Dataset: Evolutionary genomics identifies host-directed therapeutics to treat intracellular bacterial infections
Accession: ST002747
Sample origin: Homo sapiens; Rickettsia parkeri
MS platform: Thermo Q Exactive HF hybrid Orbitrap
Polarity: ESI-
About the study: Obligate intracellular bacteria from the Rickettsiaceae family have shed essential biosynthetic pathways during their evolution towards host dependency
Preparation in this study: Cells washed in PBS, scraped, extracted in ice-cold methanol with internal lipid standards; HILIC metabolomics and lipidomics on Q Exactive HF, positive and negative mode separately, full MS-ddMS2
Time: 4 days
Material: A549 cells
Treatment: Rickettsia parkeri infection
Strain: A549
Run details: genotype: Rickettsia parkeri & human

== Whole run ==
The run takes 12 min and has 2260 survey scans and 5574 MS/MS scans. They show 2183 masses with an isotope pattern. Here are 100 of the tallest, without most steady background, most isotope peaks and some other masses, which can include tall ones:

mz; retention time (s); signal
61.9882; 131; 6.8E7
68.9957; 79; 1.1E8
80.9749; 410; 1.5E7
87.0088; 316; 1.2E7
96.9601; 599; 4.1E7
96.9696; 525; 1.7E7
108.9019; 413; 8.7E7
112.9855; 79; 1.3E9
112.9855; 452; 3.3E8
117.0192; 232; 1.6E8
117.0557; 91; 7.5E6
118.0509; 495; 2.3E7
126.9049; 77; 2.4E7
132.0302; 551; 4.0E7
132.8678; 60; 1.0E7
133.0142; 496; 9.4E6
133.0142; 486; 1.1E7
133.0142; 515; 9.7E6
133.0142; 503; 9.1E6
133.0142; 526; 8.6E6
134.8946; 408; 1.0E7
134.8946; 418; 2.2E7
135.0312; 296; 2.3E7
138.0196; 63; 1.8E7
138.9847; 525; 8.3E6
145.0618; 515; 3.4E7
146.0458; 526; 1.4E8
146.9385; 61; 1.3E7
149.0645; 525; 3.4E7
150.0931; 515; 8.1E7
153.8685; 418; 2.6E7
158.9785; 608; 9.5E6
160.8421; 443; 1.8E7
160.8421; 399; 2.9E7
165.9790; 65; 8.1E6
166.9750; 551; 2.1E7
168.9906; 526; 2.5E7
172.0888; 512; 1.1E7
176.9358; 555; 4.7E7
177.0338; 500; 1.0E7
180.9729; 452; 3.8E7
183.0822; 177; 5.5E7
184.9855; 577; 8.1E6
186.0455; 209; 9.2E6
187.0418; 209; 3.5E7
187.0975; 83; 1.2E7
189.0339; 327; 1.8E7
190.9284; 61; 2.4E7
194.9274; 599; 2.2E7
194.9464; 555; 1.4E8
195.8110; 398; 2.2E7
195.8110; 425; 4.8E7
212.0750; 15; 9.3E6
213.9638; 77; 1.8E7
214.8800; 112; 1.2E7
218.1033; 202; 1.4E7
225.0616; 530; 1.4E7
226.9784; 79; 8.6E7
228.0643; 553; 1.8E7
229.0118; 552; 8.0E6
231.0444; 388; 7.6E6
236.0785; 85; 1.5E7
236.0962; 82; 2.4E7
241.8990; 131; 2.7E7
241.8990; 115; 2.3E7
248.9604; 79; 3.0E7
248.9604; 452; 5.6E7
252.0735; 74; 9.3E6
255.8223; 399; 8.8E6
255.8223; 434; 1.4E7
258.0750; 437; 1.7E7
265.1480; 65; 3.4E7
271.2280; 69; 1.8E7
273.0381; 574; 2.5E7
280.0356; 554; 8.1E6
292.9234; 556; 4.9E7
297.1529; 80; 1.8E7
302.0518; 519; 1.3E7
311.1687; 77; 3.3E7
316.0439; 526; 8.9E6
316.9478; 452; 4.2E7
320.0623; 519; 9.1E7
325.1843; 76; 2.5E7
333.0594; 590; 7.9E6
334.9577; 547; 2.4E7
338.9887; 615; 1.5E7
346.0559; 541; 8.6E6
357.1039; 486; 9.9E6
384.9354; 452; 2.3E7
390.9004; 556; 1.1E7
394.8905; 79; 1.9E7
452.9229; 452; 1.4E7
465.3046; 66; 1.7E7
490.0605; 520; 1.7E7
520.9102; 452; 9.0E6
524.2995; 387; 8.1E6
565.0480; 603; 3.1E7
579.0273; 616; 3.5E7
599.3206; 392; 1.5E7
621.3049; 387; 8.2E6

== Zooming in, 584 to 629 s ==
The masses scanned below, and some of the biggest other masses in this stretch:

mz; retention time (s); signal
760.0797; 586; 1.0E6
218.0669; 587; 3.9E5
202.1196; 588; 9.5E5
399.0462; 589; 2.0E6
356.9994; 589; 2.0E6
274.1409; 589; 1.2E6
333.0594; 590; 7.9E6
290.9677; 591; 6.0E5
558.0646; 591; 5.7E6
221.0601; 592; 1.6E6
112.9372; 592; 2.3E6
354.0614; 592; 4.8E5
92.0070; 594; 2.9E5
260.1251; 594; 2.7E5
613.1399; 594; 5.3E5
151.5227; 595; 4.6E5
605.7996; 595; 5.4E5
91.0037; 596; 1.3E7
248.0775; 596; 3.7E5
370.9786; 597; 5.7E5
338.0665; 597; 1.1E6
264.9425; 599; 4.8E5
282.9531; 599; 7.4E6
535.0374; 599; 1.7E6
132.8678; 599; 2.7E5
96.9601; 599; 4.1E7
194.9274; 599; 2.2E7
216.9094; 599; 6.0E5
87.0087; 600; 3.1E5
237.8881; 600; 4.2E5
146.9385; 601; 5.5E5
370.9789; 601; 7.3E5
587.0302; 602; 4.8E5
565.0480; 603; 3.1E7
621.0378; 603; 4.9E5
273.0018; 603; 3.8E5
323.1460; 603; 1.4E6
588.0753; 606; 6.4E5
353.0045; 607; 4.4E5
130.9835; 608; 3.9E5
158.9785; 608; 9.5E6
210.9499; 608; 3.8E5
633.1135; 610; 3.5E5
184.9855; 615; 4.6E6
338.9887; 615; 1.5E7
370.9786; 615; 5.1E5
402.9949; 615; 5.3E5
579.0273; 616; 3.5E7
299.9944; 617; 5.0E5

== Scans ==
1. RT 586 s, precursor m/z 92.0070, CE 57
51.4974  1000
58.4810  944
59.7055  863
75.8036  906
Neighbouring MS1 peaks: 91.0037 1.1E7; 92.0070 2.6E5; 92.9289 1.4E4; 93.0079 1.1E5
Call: Ion formula probably C2H3O4-. The selected precursor is its M+1 isotope peak.

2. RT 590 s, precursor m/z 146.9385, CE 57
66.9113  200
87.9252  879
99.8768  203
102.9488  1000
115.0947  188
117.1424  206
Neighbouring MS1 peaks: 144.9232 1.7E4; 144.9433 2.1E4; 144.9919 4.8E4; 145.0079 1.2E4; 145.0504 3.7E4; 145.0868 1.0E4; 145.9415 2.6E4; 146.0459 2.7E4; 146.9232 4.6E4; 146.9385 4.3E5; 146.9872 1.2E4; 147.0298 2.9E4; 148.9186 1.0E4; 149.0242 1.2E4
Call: Likely inorganic or metal-containing ion. Confidence 0.65.

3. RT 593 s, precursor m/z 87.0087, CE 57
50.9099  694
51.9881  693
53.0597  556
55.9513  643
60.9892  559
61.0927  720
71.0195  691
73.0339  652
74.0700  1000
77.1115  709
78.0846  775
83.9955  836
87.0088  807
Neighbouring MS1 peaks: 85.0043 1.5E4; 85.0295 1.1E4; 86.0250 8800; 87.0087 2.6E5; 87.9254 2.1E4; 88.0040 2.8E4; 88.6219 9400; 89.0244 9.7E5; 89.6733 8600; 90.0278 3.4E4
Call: Ion formula probably C3H3O3-. This scan alone may not settle the call. Much of the strong signal is not assigned to this ion.

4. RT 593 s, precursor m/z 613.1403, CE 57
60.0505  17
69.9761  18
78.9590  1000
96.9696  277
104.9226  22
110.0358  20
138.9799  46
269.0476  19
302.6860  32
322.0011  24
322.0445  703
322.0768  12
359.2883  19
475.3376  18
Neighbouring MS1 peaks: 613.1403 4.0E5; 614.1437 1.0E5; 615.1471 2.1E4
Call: [M-H]- of C20H31N4O16P, probably CMP-N-acetyl-beta-neuraminate, CC(=O)NC1C(O)CC(OP(=O)(O)OCC2OC(n3ccc(N)nc3=O)C(O)C2O)(C(=O)O)OC1C(O)C(O)CO. Confidence 0.76. Class: Pyrimidine nucleotides.
Structure candidates for C20H31N4O16P [M-H]-, most likely first: CMP-N-acetyl-beta-neuraminate, CC(=O)NC1C(O)CC(OP(=O)(O)OCC2OC(n3ccc(N)nc3=O)C(O)C2O)(C(=O)O)OC1C(O)C(O)CO, p=0.76; something else, p=0.24
Peak formulas, by exact mass: 322.0445: C9H13N3O8P- (piece *OP(=O)(O)OCC1OC(n2ccc(N)nc2=O)C(O)C1O); 138.9799: C2H4O5P-; 96.9696: H2O4P- dihydrogen phosphate; 78.9590: O3P- metaphosphate

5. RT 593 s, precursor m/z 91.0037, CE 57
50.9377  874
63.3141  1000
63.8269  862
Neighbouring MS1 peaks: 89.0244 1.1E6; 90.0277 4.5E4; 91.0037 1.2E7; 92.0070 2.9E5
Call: Ion formula probably C2H3O4-. This scan alone may not settle the call. Much of the strong signal is not assigned to this ion.

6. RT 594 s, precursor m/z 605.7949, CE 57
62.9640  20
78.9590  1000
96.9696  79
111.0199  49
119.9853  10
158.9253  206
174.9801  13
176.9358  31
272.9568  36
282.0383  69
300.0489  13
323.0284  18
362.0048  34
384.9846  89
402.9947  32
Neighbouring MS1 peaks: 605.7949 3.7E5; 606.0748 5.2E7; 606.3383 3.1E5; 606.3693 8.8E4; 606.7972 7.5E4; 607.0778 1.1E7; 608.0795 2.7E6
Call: Likely inorganic or metal-containing ion. Confidence 0.80. The spectrum may be mixed.

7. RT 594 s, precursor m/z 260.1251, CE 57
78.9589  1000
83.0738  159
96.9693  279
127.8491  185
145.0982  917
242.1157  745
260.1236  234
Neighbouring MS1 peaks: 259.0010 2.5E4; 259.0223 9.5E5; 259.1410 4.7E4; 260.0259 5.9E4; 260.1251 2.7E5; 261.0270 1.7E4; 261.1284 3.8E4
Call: Composition C10H18N3O5-; not identified further.

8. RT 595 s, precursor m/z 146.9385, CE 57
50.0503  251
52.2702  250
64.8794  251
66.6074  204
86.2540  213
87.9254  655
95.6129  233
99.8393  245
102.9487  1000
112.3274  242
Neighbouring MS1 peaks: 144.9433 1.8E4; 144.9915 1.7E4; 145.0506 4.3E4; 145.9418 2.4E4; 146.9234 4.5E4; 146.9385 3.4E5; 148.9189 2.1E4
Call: Likely inorganic or metal-containing ion. Confidence 0.80.

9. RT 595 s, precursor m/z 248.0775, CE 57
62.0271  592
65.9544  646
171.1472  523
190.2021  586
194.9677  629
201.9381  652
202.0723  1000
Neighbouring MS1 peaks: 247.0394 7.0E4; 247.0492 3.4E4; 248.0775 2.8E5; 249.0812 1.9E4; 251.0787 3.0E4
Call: Ion formula probably C9H14NO7-. Much of the strong signal is not assigned to this ion.

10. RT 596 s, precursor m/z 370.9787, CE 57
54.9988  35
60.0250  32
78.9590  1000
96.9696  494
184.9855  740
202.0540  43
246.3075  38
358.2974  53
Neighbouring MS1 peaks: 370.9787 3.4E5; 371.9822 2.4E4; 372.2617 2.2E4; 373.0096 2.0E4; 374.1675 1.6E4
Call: Composition C6H13O14P2-; not identified further. Confidence 0.98.
Peak formulas, by exact mass: 184.9855: C3H6O7P-; 96.9696: H2O4P-; 78.9590: O3P-

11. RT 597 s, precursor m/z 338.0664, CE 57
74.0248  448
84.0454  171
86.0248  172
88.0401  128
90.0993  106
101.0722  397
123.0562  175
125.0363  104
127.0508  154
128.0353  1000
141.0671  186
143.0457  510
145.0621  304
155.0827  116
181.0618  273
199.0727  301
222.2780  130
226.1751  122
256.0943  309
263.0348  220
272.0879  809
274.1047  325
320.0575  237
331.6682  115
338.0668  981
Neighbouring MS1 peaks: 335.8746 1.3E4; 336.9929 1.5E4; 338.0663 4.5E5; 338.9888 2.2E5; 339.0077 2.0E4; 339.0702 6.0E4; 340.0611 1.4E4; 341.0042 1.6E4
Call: [M-H]- of C10H17N3O8S; probably NC(CCC(=O)NC(CS(=O)O)C(=O)NCC(=O)O)C(=O)O or a near isomer. Confidence 0.73.
Peak formulas, by exact mass: 338.0668: C10H16N3O8S- (precursor); 274.1047: C10H16N3O6-; 272.0879: C10H14N3O6-; 263.0348: C8H11N2O6S-; 256.0943: C10H14N3O5-; 199.0727: C8H11N2O4-; 181.0618: C8H9N2O3-; 155.0827: C7H11N2O2-; 145.0621: C5H9N2O3-; 143.0457: C5H7N2O3-; 141.0671: C6H9N2O2-; 128.0353: C5H6NO3-; 127.0508: C5H7N2O2-; 125.0363: C5H5N2O2-; 123.0562: C6H7N2O-; 101.0722: C4H9N2O-; 88.0401: C3H6NO2-; 86.0248: C3H4NO2-; 84.0454: C4H6NO-; 74.0248: C2H4NO2-

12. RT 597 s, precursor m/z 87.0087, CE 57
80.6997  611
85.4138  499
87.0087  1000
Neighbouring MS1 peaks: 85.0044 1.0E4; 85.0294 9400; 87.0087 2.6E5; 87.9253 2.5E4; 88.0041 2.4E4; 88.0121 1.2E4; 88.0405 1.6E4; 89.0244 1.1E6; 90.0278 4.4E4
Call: Ion formula probably C3H3O3-. This scan alone may not settle the call. Much of the strong signal is not assigned to this ion.

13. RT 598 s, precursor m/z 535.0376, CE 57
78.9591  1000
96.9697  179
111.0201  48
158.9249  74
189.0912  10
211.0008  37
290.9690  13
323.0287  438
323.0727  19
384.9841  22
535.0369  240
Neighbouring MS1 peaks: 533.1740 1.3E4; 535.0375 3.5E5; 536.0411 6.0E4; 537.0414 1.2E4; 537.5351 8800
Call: UDP-xylose, C14H22N2O16P2, [M-H]-, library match (level 2). SMILES O=c1ccn(C2OC(COP(=O)(O)OP(=O)(O)OC3OCC(O)C(O)C3O)C(O)C2O)c(=O)[nH]1 Stereochemistry is not determined.
Peak formulas, by exact mass: 535.0369: C14H21N2O16P2- (precursor); 384.9841: C9H11N2O11P2-; 323.0287: C9H12N2O9P-; 211.0008: C5H8O7P-; 111.0201: C4H3N2O2-; 96.9697: H2O4P-; 78.9591: O3P-

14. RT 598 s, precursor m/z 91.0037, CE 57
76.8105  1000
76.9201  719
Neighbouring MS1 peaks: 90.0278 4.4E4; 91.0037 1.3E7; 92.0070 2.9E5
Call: Ion formula probably C2H3O4-. This scan alone may not settle the call. Much of the strong signal is not assigned to this ion.

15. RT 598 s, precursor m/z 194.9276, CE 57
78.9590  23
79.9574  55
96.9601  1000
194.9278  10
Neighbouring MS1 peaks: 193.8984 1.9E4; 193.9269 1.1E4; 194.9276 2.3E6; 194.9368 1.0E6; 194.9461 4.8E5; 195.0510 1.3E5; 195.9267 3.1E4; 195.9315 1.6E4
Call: Likely inorganic or metal-containing ion. This scan alone may not settle the call. Confidence 0.78.

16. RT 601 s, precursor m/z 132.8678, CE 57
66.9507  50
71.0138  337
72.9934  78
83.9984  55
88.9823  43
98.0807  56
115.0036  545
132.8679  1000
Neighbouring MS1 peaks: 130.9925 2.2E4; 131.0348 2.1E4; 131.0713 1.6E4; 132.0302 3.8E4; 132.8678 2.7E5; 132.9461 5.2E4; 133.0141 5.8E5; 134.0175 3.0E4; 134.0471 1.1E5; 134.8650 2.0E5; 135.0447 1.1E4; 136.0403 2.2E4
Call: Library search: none. No formula scored well. The spectrum may be mixed.

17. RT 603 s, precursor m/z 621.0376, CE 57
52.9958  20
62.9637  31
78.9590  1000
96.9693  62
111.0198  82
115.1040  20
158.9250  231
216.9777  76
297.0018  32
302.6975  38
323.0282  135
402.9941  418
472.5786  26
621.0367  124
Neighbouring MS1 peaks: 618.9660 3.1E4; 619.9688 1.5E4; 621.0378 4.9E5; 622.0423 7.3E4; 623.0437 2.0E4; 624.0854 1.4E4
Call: Likely formula C17H24N2O19P2 ([M-H]-, ion C17H23N2O19P2-). Confidence 0.97. Class: Pyrimidine nucleotides.
Structure candidates for C17H24N2O19P2 [M-H]-, most likely first: CC(=O)OC1C(C(=O)O)OC(OP(=O)(O)OP(=O)(O)OCC2OC(n3ccc(=O)[nH]c3=O)C(O)C2O)C(O)C1O (in silico), p=0.07; CC(=O)OC1C(OP(=O)(O)OP(=O)(O)OCC2OC(n3ccc(=O)[nH]c3=O)C(O)C2O)OC(C(=O)O)C(O)C1O (in silico), p=0.06; CC(=O)OC1C(O)C(OP(=O)(O)OP(=O)(O)OCC2OC(n3ccc(=O)[nH]c3=O)C(O)C2O)OC(C(=O)O)C1O (in silico), p=0.04; something else, p=0.83
Peak formulas, by exact mass: 621.0367: C17H23N2O19P2- (precursor); 402.9941: C9H13N2O12P2-; 323.0282: C9H12N2O9P-; 216.9777: C2H7N2O6P2-; 111.0198: C4H3N2O2-; 96.9693: H2O4P-; 78.9590: O3P-

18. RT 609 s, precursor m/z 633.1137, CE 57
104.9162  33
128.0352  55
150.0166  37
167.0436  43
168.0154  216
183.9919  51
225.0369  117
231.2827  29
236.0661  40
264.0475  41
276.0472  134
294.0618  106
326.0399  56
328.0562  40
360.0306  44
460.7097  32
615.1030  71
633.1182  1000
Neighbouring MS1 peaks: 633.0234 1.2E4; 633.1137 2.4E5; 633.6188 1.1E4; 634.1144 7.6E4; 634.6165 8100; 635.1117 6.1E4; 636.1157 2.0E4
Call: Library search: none. Candidate ion formulas, none certain: C20H24F3N4O16-, score 0.33. Precursor loses H2O to 615.1030.

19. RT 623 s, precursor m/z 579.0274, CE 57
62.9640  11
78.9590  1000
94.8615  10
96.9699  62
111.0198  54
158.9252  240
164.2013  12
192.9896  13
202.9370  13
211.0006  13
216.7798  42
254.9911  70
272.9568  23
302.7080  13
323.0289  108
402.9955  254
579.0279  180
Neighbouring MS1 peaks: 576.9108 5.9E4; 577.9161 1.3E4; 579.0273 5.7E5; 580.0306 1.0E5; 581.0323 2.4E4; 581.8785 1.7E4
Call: Level 2: Uridine 5'-diphosphoglucuronic acid | C15H22N2O18P2 | [M-H]- | O(CC1OC(n2ccc(=O)[nH]c2=O)C(O)C1O)P(=O)(O)OP(=O)(O)OC1OC(C(=O)O)C(O)C(O)C1O Regioisomers cannot be ruled out by MS2.
Peak formulas, by exact mass: 579.0279: C15H21N2O18P2- (precursor); 402.9955: C9H13N2O12P2-; 323.0289: C9H12N2O9P-; 272.9568: C5H7O9P2-; 254.9911: C6H8O9P-; 211.0006: C5H8O7P-; 111.0198: C4H3N2O2-; 96.9699: H2O4P-; 78.9590: O3P-

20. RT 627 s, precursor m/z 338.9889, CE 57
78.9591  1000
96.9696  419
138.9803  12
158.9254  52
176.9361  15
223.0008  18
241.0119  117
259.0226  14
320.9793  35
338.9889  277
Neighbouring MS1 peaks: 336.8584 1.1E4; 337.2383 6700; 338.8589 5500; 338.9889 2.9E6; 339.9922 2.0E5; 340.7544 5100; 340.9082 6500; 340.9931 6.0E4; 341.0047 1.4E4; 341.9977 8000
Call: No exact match. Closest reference: Ribulose 1,5-bisphosphate, O=C(C(O)COP(=O)(O)O)C(O)COP(=O)(O)O ([M-H]- 308.9782), shifted by +30.0106 (+CH2O). Formula C6H14O12P2, [M-H]-. The link is tentative.
Peak formulas, by exact mass: 338.9889: C6H13O12P2- (precursor); 241.0119: C6H10O8P-; 138.9803: C2H4O5P-; 96.9696: H2O4P-; 78.9591: O3P-

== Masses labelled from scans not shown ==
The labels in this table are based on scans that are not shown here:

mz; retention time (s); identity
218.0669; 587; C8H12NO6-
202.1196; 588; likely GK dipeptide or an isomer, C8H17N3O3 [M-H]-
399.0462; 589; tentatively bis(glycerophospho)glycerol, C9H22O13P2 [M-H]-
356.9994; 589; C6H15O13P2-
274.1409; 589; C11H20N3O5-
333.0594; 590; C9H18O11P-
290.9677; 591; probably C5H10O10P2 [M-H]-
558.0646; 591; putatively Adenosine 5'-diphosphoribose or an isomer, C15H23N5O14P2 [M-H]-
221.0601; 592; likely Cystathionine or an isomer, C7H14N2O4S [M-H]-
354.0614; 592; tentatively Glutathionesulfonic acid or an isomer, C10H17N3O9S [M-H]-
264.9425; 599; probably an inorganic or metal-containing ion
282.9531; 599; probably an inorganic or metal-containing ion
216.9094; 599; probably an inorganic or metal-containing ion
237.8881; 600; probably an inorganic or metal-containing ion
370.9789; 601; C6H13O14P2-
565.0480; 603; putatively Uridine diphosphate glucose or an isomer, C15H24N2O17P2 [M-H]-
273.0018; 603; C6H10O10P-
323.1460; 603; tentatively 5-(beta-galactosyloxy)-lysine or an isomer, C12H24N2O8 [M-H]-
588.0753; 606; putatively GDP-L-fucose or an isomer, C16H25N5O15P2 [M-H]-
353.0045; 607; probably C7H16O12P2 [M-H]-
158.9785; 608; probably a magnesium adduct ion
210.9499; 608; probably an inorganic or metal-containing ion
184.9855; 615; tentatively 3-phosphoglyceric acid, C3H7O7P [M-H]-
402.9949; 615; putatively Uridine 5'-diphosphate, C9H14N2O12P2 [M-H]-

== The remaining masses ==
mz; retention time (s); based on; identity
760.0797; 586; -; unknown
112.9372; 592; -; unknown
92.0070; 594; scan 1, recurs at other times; perhaps an isotope peak of C2H3O4- (perhaps background, or a peak's tail)
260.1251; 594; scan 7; probably C10H18N3O5-
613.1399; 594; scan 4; likely CMP-N-acetyl-beta-neuraminate, C20H31N4O16P [M-H]-
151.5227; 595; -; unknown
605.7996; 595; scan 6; probably an inorganic or metal-containing ion
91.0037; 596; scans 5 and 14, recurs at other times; tentatively C2H3O4- (the spectrum may be mixed) (perhaps background, or a peak's tail)
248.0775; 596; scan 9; tentatively C9H14NO7- (the spectrum may be mixed)
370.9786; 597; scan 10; C6H13O14P2-
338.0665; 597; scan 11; likely NC(CCC(=O)NC(CS(=O)O)C(=O)NCC(=O)O)C(=O)O or an isomer, C10H17N3O8S [M-H]-
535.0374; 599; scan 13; putatively UDP-xylose or an isomer, C14H22N2O16P2 [M-H]-
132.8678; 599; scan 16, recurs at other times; unknown (perhaps background, or a peak's tail)
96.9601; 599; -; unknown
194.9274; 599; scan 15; probably an inorganic or metal-containing ion
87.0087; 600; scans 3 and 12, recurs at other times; tentatively C3H3O3- (the spectrum may be mixed) (perhaps background, or a peak's tail)
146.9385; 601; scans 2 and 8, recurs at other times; probably an inorganic or metal-containing ion (perhaps background, or a peak's tail)
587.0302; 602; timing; probably [M+Na-2H]- of the molecule that gives 565.0480 (putatively Uridine diphosphate glucose or an isomer)
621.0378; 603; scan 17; probably C17H24N2O19P2 [M-H]-
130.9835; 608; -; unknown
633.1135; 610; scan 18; unknown
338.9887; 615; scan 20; probably C6H14O12P2 [M-H]-
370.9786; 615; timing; probably [2M-H]- of the molecule that gives 184.9855 (tentatively 3-phosphoglyceric acid)
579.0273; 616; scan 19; putatively Uridine 5'-diphosphoglucuronic acid or an isomer, C15H22N2O18P2 [M-H]-
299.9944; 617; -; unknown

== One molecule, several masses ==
- At 603 s, 2 masses probably come from one molecule, putatively Uridine diphosphate glucose or an isomer (C15H24N2O17P2): 565.0480 [M-H]- and 587.0302 [M+Na-2H]-.
- At 615 s, 2 masses probably come from one molecule, tentatively 3-phosphoglyceric acid (C3H7O7P): 184.9855 [M-H]- and 370.9786 [2M-H]-.